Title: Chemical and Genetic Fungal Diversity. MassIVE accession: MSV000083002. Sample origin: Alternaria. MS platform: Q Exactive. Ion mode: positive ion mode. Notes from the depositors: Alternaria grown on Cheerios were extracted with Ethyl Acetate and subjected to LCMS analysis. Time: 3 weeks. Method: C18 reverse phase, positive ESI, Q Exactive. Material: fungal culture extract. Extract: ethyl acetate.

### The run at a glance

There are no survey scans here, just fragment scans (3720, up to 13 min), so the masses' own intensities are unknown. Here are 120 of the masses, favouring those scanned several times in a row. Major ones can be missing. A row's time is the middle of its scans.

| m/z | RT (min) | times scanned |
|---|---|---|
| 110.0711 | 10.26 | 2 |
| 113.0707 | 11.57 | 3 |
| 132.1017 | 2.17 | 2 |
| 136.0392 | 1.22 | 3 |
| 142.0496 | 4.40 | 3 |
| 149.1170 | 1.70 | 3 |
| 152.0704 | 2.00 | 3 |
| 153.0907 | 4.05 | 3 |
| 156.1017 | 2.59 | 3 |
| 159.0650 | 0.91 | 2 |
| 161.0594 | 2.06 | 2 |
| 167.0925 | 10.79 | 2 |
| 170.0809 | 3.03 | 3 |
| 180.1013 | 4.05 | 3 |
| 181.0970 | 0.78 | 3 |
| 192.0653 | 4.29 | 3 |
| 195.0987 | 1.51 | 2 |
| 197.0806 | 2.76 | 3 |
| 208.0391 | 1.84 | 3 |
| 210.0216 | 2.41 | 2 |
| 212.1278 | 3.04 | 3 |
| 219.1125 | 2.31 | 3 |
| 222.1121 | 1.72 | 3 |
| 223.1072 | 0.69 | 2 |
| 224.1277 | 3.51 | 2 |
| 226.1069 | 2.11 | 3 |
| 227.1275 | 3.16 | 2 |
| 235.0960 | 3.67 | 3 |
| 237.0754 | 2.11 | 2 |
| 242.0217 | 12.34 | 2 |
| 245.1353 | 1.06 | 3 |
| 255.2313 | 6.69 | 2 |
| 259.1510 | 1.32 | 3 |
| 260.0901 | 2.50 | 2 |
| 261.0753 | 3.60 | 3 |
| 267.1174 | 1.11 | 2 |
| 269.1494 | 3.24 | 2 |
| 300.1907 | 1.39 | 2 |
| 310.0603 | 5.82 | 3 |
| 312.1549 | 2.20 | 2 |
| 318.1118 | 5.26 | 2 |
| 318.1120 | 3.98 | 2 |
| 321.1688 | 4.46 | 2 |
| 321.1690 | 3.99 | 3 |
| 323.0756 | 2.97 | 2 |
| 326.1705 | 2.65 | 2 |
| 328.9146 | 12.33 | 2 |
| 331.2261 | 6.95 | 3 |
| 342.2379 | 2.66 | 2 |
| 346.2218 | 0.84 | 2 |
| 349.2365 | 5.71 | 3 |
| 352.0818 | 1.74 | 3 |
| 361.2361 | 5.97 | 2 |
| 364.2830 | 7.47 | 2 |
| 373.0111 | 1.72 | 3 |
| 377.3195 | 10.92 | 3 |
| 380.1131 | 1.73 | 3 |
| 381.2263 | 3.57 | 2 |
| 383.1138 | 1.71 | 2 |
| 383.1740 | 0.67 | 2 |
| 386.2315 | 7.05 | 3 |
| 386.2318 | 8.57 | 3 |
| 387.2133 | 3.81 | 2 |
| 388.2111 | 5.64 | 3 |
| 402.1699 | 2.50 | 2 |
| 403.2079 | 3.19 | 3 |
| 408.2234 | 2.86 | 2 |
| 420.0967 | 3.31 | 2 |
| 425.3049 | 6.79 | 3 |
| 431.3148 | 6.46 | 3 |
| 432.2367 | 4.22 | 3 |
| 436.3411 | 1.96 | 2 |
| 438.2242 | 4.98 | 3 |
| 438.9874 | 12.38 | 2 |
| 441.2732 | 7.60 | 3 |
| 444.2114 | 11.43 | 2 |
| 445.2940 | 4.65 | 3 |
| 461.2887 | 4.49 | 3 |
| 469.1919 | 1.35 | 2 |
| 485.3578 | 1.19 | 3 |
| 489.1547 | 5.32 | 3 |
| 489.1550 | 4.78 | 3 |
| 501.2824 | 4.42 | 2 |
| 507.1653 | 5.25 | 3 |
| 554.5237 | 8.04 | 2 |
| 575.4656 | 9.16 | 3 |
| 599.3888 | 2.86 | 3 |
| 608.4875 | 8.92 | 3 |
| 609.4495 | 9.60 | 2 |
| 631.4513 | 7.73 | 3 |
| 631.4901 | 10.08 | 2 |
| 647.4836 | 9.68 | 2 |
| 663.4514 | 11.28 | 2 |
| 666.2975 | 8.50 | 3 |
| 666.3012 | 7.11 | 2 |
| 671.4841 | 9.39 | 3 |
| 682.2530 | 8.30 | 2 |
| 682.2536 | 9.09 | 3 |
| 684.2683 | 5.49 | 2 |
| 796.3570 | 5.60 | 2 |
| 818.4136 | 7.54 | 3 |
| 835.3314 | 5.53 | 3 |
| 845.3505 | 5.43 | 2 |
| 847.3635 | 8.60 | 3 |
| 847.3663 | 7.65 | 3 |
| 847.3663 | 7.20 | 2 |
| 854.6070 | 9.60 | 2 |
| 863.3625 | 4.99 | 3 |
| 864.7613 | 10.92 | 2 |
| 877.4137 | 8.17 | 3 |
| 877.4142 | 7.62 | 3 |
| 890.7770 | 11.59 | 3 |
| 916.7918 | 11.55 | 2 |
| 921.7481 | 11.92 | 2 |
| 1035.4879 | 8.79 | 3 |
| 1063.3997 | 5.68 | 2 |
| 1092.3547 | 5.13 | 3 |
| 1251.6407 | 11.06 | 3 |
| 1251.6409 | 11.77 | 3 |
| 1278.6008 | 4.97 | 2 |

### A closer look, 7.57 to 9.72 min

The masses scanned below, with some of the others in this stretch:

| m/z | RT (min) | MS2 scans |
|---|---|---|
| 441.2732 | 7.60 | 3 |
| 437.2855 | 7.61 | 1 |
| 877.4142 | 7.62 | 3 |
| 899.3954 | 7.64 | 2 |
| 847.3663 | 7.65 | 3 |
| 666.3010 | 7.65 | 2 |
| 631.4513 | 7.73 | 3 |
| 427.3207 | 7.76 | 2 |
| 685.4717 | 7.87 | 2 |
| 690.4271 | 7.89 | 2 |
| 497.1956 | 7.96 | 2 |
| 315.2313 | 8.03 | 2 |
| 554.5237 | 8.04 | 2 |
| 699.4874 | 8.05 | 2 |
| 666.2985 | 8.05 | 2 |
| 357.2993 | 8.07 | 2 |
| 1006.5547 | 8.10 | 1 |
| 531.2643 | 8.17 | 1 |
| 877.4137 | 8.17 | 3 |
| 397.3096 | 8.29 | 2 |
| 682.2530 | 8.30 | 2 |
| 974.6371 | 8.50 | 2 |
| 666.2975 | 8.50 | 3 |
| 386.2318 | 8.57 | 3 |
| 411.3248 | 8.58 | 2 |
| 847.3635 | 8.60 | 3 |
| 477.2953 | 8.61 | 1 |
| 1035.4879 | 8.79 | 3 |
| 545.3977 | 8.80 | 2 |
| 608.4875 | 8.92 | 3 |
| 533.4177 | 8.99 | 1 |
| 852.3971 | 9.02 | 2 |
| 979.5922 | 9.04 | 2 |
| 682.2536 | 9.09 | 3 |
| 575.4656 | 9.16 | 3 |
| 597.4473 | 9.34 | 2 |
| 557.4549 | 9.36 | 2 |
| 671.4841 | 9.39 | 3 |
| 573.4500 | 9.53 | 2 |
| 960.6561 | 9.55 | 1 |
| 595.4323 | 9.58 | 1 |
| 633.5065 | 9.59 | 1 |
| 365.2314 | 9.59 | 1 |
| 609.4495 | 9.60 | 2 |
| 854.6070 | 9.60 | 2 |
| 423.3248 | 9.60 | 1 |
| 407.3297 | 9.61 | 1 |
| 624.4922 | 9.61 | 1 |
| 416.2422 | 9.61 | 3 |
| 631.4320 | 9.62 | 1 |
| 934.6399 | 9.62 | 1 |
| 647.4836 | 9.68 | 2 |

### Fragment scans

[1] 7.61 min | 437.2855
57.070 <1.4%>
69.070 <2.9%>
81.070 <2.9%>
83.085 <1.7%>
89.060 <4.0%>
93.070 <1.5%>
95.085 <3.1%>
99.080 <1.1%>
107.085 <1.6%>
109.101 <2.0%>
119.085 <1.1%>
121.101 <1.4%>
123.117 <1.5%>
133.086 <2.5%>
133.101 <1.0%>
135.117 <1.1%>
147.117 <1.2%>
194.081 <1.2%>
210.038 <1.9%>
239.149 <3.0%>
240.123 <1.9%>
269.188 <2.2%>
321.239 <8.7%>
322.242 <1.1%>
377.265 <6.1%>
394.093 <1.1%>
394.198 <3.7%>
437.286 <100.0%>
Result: Ion C23H42NaO6+, likely [M+Na]+ of C23H42O6; structure open. This scan alone may not settle the call.
Annotated peaks: 57.070 C4H9+ | 69.070 C5H9+ | 81.070 C6H9+ | 83.085 C6H11+ | 93.070 C7H9+ | 95.085 C7H11+ | 99.080 C6H11O+ | 107.085 C8H11+ | 109.101 C8H13+ | 119.085 C9H11+ | 121.101 C9H13+ | 123.117 C9H15+ | 133.101 C10H13+ | 135.117 C10H15+ | 147.117 C11H15+ | 239.149 C10H23O6+ | 321.239 C18H34NaO3+ | 377.265 C21H38NaO4+ | 437.286 C23H42NaO6+ (precursor)

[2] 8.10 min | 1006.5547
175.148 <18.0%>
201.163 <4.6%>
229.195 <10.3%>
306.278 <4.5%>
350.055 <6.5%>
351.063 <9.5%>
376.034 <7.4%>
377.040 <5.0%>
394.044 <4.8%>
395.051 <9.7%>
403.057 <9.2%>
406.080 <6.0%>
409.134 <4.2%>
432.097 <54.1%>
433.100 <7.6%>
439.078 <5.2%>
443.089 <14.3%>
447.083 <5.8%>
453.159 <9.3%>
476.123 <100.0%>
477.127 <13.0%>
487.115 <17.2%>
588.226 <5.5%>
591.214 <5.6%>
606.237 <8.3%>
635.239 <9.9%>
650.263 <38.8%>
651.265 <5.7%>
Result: Best ion formula, uncertain: C49H84NO20+.
Annotated peaks: 175.148 C13H19+ | 201.163 C15H21+ | 229.195 C17H25+ | 306.278 C20H36NO+ | 350.055 C8H16NO14+ | 376.034 C9H14NO15+ | 409.134 C16H25O12+ | 432.097 C13H22NO15+ | 443.089 C14H21NO15+• | 453.159 C18H29O13+ | 476.123 C15H26NO16+ | 487.115 C13H27O19+ | 588.226 C26H38NO14+ | 591.214 C22H39O18+ | 606.237 C26H40NO15+ | 635.239 C24H43O19+ | 650.263 C28H44NO16+

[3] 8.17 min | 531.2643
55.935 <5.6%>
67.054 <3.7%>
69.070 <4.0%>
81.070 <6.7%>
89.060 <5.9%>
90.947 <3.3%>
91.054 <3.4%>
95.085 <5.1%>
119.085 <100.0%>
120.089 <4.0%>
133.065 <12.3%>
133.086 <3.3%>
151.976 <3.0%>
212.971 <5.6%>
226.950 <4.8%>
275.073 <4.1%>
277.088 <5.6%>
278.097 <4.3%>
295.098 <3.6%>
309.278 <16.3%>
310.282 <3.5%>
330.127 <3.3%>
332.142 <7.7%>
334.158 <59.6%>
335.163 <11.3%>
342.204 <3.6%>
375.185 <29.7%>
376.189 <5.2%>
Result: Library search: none. Formula: undetermined. Small ions: 119.085 C9H11+, 95.085 C7H11+, 89.060 C4H9O2+, 81.070 C6H9+.

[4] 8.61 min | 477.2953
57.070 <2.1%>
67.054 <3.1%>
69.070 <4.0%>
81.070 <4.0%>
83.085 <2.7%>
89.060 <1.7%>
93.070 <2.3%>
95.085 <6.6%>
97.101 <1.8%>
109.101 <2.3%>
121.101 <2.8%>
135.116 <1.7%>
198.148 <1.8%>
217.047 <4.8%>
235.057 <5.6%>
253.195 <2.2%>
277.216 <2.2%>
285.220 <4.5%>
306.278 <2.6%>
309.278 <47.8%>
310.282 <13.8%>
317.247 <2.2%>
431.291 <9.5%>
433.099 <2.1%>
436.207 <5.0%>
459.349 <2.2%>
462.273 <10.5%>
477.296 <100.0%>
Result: Best ion formula, uncertain: C29H42NaO4+. Another ion of the same compound would help confirm this.
Annotated peaks: 57.070 C4H9+ | 67.054 C5H7+ | 69.070 C5H9+ | 81.070 C6H9+ | 83.085 C6H11+ | 93.070 C7H9+ | 95.085 C7H11+ | 109.101 C8H13+ | 121.101 C9H13+ | 217.047 C10H10NaO4+ | 253.195 C19H25+ | 277.216 C18H29O2+ | 285.220 C20H29O+ | 309.278 C20H37O2+ | 317.247 C21H33O2+ | 431.291 C28H40NaO2+ | 462.273 C28H39NaO4+• | 477.296 C29H42NaO4+ (precursor)

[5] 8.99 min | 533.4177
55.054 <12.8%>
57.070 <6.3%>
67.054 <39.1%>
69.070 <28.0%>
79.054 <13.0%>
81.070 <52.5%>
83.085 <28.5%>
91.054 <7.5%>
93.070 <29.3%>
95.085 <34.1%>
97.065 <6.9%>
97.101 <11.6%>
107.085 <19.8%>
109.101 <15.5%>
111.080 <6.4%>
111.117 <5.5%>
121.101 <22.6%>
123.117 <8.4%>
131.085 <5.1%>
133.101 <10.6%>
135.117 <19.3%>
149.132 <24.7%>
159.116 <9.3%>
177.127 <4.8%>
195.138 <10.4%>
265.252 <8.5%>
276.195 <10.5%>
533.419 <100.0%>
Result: Best ion formula, uncertain: C33H57O5+.
Annotated peaks: 55.054 C4H7+ | 57.070 C4H9+ | 67.054 C5H7+ | 69.070 C5H9+ | 79.054 C6H7+ | 81.070 C6H9+ | 83.085 C6H11+ | 91.054 C7H7+ | 93.070 C7H9+ | 95.085 C7H11+ | 97.065 C6H9O+ | 97.101 C7H13+ | 107.085 C8H11+ | 109.101 C8H13+ | 111.080 C7H11O+ | 111.117 C8H15+ | 121.101 C9H13+ | 123.117 C9H15+ | 131.085 C10H11+ | 133.101 C10H13+ | 135.117 C10H15+ | 149.132 C11H17+ | 159.116 C12H15+ | 177.127 C12H17O+ | 195.138 C12H19O2+ | 265.252 C18H33O+ | 533.419 C33H57O5+ (precursor)

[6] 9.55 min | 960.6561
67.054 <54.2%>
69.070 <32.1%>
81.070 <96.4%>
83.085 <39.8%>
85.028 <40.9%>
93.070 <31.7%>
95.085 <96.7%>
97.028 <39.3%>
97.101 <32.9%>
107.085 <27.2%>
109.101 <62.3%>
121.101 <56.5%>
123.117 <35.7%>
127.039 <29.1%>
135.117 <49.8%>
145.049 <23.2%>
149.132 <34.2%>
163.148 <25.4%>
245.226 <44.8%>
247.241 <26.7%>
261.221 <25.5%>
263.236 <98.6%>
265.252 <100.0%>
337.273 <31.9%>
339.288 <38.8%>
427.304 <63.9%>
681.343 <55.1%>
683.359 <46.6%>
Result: Best ion formula, uncertain: C51H94NO15+.
Annotated peaks: 67.054 C5H7+ | 69.070 C5H9+ | 81.070 C6H9+ | 83.085 C6H11+ | 85.028 C4H5O2+ | 93.070 C7H9+ | 95.085 C7H11+ | 97.028 C5H5O2+ | 97.101 C7H13+ | 107.085 C8H11+ | 109.101 C8H13+ | 121.101 C9H13+ | 123.117 C9H15+ | 127.039 C6H7O3+ | 135.117 C10H15+ | 145.049 C6H9O4+ | 149.132 C11H17+ | 163.148 C12H19+ | 245.226 C18H29+ | 247.241 C18H31+ | 261.221 C18H29O+ | 263.236 C18H31O+ | 265.252 C18H33O+ | 337.273 C21H37O3+ | 339.288 C21H39O3+ | 427.304 C24H43O6+

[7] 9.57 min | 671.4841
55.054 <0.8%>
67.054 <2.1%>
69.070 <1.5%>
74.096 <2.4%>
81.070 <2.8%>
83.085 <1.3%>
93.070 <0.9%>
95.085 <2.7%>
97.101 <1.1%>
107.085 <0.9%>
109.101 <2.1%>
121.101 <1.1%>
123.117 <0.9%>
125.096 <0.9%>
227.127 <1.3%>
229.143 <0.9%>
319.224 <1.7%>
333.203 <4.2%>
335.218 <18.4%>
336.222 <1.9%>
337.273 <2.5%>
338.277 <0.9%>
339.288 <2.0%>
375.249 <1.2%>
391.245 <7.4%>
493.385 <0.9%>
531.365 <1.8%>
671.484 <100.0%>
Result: Best ion formula, uncertain: C39H68NaO7+.
Annotated peaks: 55.054 C4H7+ | 67.054 C5H7+ | 69.070 C5H9+ | 81.070 C6H9+ | 83.085 C6H11+ | 93.070 C7H9+ | 95.085 C7H11+ | 97.101 C7H13+ | 107.085 C8H11+ | 109.101 C8H13+ | 121.101 C9H13+ | 123.117 C9H15+ | 125.096 C8H13O+ | 227.127 C12H19O4+ | 229.143 C12H21O4+ | 319.224 C18H32NaO3+ | 333.203 C18H30NaO4+ | 335.218 C18H32NaO4+ | 337.273 C21H37O3+ | 339.288 C21H39O3+ | 375.249 C21H36NaO4+ | 391.245 C21H36NaO5+ | 493.385 C28H54NaO5+ | 531.365 C30H52NaO6+ | 671.484 C39H68NaO7+ (precursor)

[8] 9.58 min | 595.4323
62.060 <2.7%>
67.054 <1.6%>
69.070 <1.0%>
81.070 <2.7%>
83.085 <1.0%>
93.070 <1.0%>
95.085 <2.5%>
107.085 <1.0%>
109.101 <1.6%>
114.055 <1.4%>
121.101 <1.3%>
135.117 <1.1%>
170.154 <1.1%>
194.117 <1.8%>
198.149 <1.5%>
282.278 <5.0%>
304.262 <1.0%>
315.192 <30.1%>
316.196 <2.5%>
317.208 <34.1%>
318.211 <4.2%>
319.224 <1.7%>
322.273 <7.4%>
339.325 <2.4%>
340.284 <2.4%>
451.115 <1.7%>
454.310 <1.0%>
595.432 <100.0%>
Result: Best ion formula, uncertain: C36H60NaO5+.
Annotated peaks: 67.054 C5H7+ | 81.070 C6H9+ | 95.085 C7H11+ | 109.101 C8H13+ | 315.192 C18H28NaO3+ | 317.208 C18H30NaO3+ | 319.224 C18H32NaO3+ | 339.325 C22H43O2+ | 595.432 C36H60NaO5+ (precursor)

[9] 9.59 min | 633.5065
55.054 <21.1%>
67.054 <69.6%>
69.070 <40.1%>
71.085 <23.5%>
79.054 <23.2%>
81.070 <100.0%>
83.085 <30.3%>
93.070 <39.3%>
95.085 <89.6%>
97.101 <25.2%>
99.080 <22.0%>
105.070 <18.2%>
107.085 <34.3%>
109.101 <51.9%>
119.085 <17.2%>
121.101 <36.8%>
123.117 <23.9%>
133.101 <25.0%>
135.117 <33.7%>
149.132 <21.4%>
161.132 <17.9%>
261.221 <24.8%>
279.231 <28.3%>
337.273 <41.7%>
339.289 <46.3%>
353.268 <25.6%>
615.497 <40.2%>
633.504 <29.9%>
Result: Best ion formula, uncertain: C39H69O6+.
Annotated peaks: 55.054 C4H7+ | 67.054 C5H7+ | 69.070 C5H9+ | 71.085 C5H11+ | 79.054 C6H7+ | 81.070 C6H9+ | 83.085 C6H11+ | 93.070 C7H9+ | 95.085 C7H11+ | 97.101 C7H13+ | 99.080 C6H11O+ | 105.070 C8H9+ | 107.085 C8H11+ | 109.101 C8H13+ | 119.085 C9H11+ | 121.101 C9H13+ | 123.117 C9H15+ | 133.101 C10H13+ | 135.117 C10H15+ | 149.132 C11H17+ | 161.132 C12H17+ | 261.221 C18H29O+ | 279.231 C18H31O2+ | 337.273 C21H37O3+ | 339.289 C21H39O3+ | 353.268 C21H37O4+ | 615.497 C39H67O5+ | 633.504 C39H69O6+ (precursor)

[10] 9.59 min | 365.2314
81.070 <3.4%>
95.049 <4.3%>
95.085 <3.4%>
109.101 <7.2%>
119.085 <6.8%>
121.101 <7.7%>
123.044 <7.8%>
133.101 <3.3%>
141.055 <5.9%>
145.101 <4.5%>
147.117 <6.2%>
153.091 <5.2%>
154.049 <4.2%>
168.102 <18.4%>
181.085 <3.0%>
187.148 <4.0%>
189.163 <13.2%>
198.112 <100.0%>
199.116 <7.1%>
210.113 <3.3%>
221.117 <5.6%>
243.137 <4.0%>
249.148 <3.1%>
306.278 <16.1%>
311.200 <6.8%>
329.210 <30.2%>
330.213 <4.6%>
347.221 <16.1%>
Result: Ion C21H33O5+, likely [M+H]+ of C21H32O5; structure open. Some main peaks are unassigned, so the spectrum may be mixed.

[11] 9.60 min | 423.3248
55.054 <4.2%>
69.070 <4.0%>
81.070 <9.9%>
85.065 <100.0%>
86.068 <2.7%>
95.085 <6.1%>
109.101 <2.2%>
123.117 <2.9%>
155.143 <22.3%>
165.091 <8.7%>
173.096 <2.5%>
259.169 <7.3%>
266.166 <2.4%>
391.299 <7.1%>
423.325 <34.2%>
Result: Best ion formula, uncertain: C29H43O2+.
Annotated peaks: 55.054 C4H7+ | 69.070 C5H9+ | 81.070 C6H9+ | 85.065 C5H9O+ | 95.085 C7H11+ | 155.143 C10H19O+ | 165.091 C10H13O2+ | 259.169 C17H23O2+ | 391.299 C28H39O+ | 423.325 C29H43O2+ (precursor)

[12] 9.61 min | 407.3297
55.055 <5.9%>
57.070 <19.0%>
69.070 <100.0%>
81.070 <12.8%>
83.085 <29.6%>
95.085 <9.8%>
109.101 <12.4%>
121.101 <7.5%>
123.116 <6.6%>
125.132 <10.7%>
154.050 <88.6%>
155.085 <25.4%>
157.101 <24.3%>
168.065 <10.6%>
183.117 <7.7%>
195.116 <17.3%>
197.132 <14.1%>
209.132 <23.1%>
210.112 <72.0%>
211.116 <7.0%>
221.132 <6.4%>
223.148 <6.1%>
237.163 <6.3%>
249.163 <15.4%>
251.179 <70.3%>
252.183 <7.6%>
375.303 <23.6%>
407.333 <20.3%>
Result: Best ion formula, uncertain: C29H43O+.
Annotated peaks: 55.055 C4H7+ | 57.070 C4H9+ | 69.070 C5H9+ | 81.070 C6H9+ | 83.085 C6H11+ | 95.085 C7H11+ | 109.101 C8H13+ | 121.101 C9H13+ | 123.116 C9H15+ | 125.132 C9H17+ | 155.085 C12H11+ | 157.101 C12H13+ | 183.117 C14H15+ | 195.116 C15H15+ | 197.132 C15H17+ | 209.132 C16H17+ | 221.132 C17H17+ | 223.148 C17H19+ | 237.163 C18H21+ | 249.163 C19H21+ | 251.179 C19H23+ | 375.303 C28H39+ | 407.333 C29H43O+ (precursor)
Candidates for C29H46O3 [M+H-2H2O]+, with the chance of each: COC1C=C2C(=CCC3(C)C2CCC3C(C)C=CC(C)C(C)C)C2(C)CCC(O)CC12O, p=0.17 | not listed, p=0.83

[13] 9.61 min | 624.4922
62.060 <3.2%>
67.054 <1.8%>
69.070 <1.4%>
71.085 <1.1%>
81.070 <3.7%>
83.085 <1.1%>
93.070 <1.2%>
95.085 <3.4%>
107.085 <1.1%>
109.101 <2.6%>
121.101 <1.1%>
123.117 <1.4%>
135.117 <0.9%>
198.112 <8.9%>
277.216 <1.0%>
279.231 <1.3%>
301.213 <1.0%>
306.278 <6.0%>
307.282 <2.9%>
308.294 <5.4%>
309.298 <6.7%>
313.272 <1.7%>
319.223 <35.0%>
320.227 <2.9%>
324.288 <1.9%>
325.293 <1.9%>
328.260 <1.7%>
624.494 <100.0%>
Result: Best ion formula, uncertain: C38H67NNaO4+. Another ion of the same compound would help confirm this.
Annotated peaks: 62.060 C2H8NO+ | 67.054 C5H7+ | 69.070 C5H9+ | 81.070 C6H9+ | 95.085 C7H11+ | 109.101 C8H13+ | 198.112 C10H16NO3+ | 306.278 C20H36NO+ | 308.294 C20H38NO+ | 313.272 C19H37O3+ | 319.223 C18H32NaO3+ | 324.288 C20H38NO2+ | 328.260 C20H35NNaO+ | 624.494 C38H67NNaO4+ (precursor)

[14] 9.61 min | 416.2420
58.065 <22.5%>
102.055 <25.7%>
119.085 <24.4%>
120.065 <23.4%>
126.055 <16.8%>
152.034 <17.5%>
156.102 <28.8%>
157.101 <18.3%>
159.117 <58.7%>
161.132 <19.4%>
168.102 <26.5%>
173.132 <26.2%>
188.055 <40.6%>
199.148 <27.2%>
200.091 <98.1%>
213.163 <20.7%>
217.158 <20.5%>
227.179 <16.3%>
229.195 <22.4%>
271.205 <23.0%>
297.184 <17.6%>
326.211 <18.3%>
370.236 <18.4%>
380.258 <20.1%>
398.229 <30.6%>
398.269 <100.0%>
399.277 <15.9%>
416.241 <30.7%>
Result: Ion C24H34NO5+, likely [M+H]+ of C24H33NO5; structure open.
Annotated peaks: 58.065 C3H8N+ | 102.055 C4H8NO2+ | 119.085 C9H11+ | 120.065 C4H10NO3+ | 126.055 C6H8NO2+ | 152.034 C7H6NO3+ | 156.102 C8H14NO2+ | 157.101 C12H13+ | 159.117 C12H15+ | 161.132 C12H17+ | 168.102 C9H14NO2+ | 173.132 C13H17+ | 188.055 C7H10NO5+ | 199.148 C15H19+ | 200.091 C9H14NO4+ | 213.163 C16H21+ | 217.158 C15H21O+ | 227.179 C17H23+ | 229.195 C17H25+ | 271.205 C19H27O+ | 297.184 C20H25O2+ | 326.211 C21H28NO2+ | 370.236 C23H32NO3+ | 416.241 C24H34NO5+ (precursor)

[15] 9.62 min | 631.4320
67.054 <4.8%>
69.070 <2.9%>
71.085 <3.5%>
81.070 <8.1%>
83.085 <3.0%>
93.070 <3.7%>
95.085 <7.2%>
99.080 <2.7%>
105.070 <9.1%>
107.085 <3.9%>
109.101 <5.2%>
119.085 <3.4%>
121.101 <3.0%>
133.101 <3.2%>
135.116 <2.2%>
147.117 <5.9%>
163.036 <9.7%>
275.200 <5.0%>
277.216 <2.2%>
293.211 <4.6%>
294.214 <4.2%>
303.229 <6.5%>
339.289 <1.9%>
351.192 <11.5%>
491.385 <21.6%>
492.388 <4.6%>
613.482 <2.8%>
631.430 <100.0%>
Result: Ion C39H60NaO5+, likely [M+Na]+ of C39H60O5; structure open.
Annotated peaks: 67.054 C5H7+ | 69.070 C5H9+ | 71.085 C5H11+ | 81.070 C6H9+ | 83.085 C6H11+ | 93.070 C7H9+ | 95.085 C7H11+ | 99.080 C6H11O+ | 105.070 C8H9+ | 107.085 C8H11+ | 109.101 C8H13+ | 119.085 C9H11+ | 121.101 C9H13+ | 133.101 C10H13+ | 135.116 C10H15+ | 147.117 C11H15+ | 163.036 C7H8NaO3+ | 275.200 C18H27O2+ | 277.216 C18H29O2+ | 293.211 C18H29O3+ | 303.229 C18H32NaO2+ | 339.289 C21H39O3+ | 351.192 C21H28NaO3+ | 491.385 C32H52NaO2+ | 631.430 C39H60NaO5+ (precursor)

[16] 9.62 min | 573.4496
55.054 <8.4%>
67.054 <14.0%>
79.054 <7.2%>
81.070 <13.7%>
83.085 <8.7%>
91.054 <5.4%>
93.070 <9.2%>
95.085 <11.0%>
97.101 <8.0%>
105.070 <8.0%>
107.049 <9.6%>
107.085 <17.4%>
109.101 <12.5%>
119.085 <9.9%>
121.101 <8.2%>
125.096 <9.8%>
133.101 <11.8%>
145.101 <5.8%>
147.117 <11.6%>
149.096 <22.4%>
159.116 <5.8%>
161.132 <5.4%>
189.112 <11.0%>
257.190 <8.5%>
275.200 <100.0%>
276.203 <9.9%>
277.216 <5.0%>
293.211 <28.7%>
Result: Best ion formula, uncertain: C36H61O5+. Another ion of the same compound would help confirm this.
Annotated peaks: 55.054 C4H7+ | 67.054 C5H7+ | 79.054 C6H7+ | 81.070 C6H9+ | 83.085 C6H11+ | 91.054 C7H7+ | 93.070 C7H9+ | 95.085 C7H11+ | 97.101 C7H13+ | 105.070 C8H9+ | 107.049 C7H7O+ | 107.085 C8H11+ | 109.101 C8H13+ | 119.085 C9H11+ | 121.101 C9H13+ | 125.096 C8H13O+ | 133.101 C10H13+ | 145.101 C11H13+ | 147.117 C11H15+ | 149.096 C10H13O+ | 159.116 C12H15+ | 161.132 C12H17+ | 189.112 C9H17O4+ | 257.190 C18H25O+ | 275.200 C18H27O2+ | 277.216 C18H29O2+ | 293.211 C18H29O3+

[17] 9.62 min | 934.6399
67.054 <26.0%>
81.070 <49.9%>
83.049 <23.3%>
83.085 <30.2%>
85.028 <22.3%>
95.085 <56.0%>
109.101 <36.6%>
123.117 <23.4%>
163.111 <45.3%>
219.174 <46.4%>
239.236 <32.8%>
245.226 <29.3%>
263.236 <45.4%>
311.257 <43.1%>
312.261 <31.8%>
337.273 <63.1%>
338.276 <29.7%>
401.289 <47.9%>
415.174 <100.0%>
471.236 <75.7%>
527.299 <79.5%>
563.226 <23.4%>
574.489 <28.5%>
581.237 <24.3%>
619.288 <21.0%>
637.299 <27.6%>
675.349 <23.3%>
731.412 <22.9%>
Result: [M+NH4]+ of C56H84O10, probably CC(C)(C)c1cc(CCC(=O)OCC(CO)(COC(=O)CCc2cc(C(C)(C)C)c(O)c(C(C)(C)C)c2)COC(=O)CCc2cc(C(C)(C)C)c(O)c(C(C)(C)C)c2)cc(C(C)(C)C)c1O. This scan alone may not settle the call.
Annotated peaks: 67.054 C5H7+ | 81.070 C6H9+ | 83.049 C5H7O+ | 83.085 C6H11+ | 85.028 C4H5O2+ | 95.085 C7H11+ | 109.101 C8H13+ | 123.117 C9H15+ | 163.111 C11H15O+ | 219.174 C15H23O+ (piece *Cc1cc(C(C)(C)C)c(O)c(C(C)(C)C)c1) | 239.236 C16H31O+ | 245.226 C18H29+ | 263.236 C18H31O+ | 311.257 C19H35O3+ | 337.273 C21H37O3+ | 401.289 C22H41O6+ | 415.174 C23H27O7+ | 471.236 C27H35O7+ | 527.299 C31H43O7+ | 581.237 C32H37O10+ | 637.299 C36H45O10+
Candidates for C56H84O10 [M+NH4]+, with the chance of each: CC(C)(C)c1cc(CCC(=O)OCC(CO)(COC(=O)CCc2cc(C(C)(C)C)c(O)c(C(C)(C)C)c2)COC(=O)CCc2cc(C(C)(C)C)c(O)c(C(C)(C)C)c2)cc(C(C)(C)C)c1O, p=0.70 | not listed, p=0.30

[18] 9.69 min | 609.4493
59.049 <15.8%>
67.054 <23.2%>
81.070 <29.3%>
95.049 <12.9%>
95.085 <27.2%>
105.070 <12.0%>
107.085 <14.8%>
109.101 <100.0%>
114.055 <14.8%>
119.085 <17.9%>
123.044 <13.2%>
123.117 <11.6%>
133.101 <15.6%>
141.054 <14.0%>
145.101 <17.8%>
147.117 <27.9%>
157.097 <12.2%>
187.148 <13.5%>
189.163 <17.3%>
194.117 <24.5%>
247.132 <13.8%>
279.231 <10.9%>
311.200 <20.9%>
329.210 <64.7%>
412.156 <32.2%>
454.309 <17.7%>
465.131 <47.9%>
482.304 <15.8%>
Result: Appears at about the same time as scan 15, and the two masses fit one molecule, C39H60O5, as [M+Na]+ there and [M+H]+ here. So this ion is probably C39H61O5+.
Annotated peaks: 59.049 C3H7O+ | 67.054 C5H7+ | 81.070 C6H9+ | 95.049 C6H7O+ | 95.085 C7H11+ | 105.070 C8H9+ | 107.085 C8H11+ | 109.101 C8H13+ | 119.085 C9H11+ | 123.044 C7H7O2+ | 123.117 C9H15+ | 133.101 C10H13+ | 141.054 C7H9O3+ | 145.101 C11H13+ | 147.117 C11H15+ | 187.148 C14H19+ | 189.163 C14H21+ | 247.132 C15H19O3+ | 279.231 C18H31O2+ | 311.200 C21H27O2+ | 329.210 C21H29O3+ | 482.304 C30H42O5+•

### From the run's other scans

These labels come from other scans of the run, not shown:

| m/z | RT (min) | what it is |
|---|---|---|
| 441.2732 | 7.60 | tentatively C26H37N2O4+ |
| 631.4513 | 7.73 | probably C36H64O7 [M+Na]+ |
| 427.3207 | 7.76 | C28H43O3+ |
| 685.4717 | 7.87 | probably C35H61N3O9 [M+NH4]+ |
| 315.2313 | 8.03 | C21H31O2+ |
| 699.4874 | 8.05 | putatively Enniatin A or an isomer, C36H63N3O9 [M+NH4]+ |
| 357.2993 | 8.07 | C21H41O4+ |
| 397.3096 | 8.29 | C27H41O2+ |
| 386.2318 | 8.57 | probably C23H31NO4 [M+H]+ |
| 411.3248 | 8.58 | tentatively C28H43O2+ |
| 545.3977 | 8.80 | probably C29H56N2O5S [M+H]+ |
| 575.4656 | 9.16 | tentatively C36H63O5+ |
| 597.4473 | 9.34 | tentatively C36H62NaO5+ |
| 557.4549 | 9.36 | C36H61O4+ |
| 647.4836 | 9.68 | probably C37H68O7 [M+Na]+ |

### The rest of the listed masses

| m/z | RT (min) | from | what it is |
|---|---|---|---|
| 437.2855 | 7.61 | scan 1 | probably C23H42O6 [M+Na]+ |
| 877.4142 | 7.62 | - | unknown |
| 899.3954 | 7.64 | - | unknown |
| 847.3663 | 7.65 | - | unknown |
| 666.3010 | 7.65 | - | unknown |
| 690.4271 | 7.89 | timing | probably [M+Na]+ of the molecule that gives 685.4717 (C35H61N3O9) |
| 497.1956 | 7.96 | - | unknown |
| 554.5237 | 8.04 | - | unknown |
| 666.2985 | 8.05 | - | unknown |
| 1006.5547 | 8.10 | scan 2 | tentatively C49H84NO20+ |
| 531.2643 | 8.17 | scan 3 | unknown |
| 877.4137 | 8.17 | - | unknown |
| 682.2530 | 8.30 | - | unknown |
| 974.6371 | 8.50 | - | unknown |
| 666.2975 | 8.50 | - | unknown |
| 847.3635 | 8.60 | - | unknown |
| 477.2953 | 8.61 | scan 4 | tentatively C29H42NaO4+ |
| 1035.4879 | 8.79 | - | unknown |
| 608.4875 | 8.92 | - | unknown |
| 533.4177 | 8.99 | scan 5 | tentatively C33H57O5+ |
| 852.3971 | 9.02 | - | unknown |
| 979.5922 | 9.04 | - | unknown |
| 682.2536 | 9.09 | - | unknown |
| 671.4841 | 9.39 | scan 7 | tentatively C39H68NaO7+ |
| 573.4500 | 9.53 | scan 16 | tentatively C36H61O5+ |
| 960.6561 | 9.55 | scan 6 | tentatively C51H94NO15+ |
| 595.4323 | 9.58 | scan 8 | tentatively C36H60NaO5+ |
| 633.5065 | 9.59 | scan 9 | tentatively C39H69O6+ |
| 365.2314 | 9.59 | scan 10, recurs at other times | probably C21H32O5 [M+H]+ (the spectrum may be mixed) (perhaps background, or a peak's tail) |
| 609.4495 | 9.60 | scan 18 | probably C39H60O5 [M+H]+ |
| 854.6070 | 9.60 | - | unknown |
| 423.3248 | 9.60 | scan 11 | tentatively C29H43O2+ |
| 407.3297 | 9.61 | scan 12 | tentatively C29H43O+ |
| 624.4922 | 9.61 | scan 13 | tentatively C38H67NNaO4+ |
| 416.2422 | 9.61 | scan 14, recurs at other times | probably C24H33NO5 [M+H]+ (perhaps background, or a peak's tail) |
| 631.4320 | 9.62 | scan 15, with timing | probably [M+Na]+ of the molecule that gives 609.4495 (C39H60O5) |
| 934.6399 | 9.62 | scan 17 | likely CC(C)(C)c1cc(CCC(=O)OCC(CO)(COC(=O)CCc2cc(C(C)(C)C)c(O)c(C(C)(C)C)c2)COC(=O)CCc2cc(C(C)(C)C)c(O)c(C(C)(C)C)c2)cc(C(C)(C)C)c1O, C56H84O10 [M+NH4]+, usually a lab contaminant |

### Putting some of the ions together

- At 7.87 min, 2 masses probably come from one molecule, C35H61N3O9: 685.4717 [M+NH4]+ and 690.4271 [M+Na]+.
- At 9.60 min, 2 masses probably come from one molecule, C39H60O5: 609.4495 [M+H]+ and 631.4320 [M+Na]+.